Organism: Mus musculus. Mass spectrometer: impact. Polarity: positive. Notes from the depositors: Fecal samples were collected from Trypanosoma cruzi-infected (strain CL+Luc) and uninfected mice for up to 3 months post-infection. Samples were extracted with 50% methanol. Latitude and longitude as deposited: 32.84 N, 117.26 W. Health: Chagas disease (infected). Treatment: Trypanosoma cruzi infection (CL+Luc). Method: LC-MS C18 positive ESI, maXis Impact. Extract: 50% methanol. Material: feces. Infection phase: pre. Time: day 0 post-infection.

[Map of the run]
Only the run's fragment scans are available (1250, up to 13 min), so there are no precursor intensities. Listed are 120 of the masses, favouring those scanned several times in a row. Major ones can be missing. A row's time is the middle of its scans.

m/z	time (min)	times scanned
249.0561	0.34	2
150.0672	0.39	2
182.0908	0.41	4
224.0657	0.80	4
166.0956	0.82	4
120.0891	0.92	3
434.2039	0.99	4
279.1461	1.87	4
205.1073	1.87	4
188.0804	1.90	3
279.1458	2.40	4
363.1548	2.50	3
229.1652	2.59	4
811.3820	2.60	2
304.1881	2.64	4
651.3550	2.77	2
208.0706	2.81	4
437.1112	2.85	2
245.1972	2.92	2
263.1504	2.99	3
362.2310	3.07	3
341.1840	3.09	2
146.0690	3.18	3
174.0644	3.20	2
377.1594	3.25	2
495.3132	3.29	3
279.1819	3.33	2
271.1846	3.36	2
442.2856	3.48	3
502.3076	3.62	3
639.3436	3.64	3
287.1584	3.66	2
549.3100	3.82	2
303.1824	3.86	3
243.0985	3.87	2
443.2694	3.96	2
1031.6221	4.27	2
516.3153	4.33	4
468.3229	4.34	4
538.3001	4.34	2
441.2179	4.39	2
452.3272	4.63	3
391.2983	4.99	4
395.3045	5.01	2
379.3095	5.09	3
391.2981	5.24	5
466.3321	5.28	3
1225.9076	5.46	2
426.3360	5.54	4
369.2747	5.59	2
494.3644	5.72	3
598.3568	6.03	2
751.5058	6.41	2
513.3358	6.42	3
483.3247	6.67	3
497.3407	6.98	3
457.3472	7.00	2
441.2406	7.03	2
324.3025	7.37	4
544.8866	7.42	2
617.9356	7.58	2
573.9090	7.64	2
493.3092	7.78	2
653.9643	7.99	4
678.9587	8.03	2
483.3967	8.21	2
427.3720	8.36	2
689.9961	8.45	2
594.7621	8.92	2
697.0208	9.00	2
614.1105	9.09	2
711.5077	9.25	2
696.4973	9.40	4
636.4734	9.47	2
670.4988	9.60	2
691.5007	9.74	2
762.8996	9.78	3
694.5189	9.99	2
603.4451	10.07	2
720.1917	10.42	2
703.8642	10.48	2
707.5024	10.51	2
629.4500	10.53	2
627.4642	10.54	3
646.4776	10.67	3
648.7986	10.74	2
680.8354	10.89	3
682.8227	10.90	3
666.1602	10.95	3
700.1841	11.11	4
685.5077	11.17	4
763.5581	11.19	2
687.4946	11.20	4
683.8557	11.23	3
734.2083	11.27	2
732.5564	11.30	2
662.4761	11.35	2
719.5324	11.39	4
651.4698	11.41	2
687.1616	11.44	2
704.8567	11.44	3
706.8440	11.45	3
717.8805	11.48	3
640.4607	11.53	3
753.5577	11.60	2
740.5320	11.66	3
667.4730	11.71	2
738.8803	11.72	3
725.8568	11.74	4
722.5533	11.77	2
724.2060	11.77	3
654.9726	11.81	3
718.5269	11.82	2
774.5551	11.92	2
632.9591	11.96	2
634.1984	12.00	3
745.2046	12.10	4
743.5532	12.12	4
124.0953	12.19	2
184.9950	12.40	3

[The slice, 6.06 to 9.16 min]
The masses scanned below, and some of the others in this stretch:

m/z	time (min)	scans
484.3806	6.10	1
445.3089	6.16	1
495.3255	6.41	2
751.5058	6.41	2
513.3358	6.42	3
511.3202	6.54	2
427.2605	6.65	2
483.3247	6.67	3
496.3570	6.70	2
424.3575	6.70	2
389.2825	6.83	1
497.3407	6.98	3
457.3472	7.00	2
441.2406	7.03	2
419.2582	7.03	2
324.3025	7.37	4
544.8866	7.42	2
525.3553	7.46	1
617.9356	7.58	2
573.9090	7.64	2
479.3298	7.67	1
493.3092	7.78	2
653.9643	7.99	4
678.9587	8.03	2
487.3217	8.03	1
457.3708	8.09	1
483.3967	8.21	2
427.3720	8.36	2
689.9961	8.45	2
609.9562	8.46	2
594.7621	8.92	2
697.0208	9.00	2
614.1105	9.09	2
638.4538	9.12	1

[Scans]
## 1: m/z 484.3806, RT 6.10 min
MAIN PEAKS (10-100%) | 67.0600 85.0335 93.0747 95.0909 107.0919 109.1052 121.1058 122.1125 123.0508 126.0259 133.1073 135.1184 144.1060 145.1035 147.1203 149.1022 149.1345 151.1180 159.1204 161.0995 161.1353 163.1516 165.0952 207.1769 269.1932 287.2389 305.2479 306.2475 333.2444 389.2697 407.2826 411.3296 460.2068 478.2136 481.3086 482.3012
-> Fragments with one fitting formula: 149.1345 C11H17+, 135.1184 C10H15+.

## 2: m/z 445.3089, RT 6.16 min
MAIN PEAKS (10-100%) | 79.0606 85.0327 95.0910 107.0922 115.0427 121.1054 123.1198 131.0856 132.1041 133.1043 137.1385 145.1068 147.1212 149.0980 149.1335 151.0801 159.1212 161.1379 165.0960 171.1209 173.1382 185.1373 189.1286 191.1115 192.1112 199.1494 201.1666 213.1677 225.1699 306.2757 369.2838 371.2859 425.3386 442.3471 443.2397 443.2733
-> Fragments with one fitting formula: 149.1335 C11H17+, 149.0980 C10H13O+, 132.1041 C6H14NO2+.

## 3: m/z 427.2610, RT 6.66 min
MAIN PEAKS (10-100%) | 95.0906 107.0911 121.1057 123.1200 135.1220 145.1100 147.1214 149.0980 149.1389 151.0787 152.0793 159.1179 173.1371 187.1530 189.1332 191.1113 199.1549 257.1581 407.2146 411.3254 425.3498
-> Fragments with one fitting formula: 159.1179 C12H15+, 149.0980 C10H13O+.

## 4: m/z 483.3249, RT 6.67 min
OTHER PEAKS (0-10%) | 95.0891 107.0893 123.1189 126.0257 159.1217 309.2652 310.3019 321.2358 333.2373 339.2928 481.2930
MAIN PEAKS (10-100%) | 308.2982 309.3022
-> Candidate ion formulas, none certain: C29H43N2O4+, score 0.18.

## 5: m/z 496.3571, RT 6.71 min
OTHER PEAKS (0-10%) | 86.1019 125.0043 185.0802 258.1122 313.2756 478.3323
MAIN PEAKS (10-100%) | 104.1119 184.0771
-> Candidate ion formulas, none certain: C28H51NO4P+, score 0.68.

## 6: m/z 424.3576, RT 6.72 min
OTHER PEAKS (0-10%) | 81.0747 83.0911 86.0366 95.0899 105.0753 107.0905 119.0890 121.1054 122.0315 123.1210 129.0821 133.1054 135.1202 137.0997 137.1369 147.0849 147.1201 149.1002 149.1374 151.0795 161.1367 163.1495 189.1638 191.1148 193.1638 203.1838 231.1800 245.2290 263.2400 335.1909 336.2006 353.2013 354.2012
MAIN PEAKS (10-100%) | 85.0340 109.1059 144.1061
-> Ion formula probably C29H46NO+. Another ion of the same compound would help confirm this.

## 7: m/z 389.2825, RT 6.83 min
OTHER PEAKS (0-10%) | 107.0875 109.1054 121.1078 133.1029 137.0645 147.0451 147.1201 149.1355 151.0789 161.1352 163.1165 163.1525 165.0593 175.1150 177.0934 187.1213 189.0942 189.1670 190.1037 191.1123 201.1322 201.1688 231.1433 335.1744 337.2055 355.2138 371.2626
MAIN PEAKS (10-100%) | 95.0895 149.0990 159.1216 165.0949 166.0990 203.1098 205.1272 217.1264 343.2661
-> Fragments with one fitting formula: 133.1029 C10H13+, 107.0875 C8H11+.

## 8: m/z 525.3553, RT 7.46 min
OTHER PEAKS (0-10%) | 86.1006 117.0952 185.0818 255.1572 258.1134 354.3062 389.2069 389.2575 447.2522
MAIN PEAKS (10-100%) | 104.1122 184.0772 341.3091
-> Candidate ion formulas, none certain: C28H49N2O7+, score 0.10.

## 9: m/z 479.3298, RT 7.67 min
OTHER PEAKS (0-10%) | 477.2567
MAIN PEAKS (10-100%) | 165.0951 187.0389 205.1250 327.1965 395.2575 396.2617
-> Ion formula probably C30H48KO2+. Another ion of the same compound would help confirm this.

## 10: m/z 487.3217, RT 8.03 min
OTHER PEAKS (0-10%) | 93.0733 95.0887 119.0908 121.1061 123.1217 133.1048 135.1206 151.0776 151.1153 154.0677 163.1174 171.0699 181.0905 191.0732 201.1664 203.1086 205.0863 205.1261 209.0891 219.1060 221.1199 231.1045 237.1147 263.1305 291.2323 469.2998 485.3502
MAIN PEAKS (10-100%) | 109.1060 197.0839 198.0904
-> Candidate ion formulas, none certain: C25H47N2O5S+, score 0.08.

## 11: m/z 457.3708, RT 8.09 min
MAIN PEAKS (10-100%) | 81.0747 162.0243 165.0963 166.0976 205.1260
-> Ion formula probably C30H49O3+. A better scan would help confirm this.

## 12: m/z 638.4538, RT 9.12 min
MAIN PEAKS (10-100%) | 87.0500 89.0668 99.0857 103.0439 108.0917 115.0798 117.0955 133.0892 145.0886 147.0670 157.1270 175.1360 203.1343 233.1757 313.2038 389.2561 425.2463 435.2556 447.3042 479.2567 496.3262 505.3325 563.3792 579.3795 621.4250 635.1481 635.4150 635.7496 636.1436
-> Neutral losses: NH3 to 621.4250, C3H9N to 579.3795.

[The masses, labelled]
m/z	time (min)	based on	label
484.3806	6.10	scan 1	no label
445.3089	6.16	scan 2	no label
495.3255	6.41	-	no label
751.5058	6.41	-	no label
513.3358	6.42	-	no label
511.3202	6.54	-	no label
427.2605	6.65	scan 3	no label
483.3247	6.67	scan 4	no label
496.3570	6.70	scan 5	no label
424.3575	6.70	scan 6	tentatively C29H46NO+
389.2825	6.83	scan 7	no label
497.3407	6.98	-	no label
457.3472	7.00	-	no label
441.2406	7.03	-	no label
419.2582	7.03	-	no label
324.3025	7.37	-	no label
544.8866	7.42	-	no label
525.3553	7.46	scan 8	no label
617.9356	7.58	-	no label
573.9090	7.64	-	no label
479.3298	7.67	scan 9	tentatively C30H48KO2+
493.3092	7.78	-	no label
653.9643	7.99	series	probably a PEG-type polymer or detergent, one of a series 44.026 Da apart in neutral mass
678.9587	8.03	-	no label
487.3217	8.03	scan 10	no label
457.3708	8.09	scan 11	tentatively C30H49O3+
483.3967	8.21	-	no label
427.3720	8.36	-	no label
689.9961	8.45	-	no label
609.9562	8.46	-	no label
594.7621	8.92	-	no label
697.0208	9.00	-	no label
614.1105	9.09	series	probably a PEG-type polymer or detergent, one of a series 44.026 Da apart in neutral mass
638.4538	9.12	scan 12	no label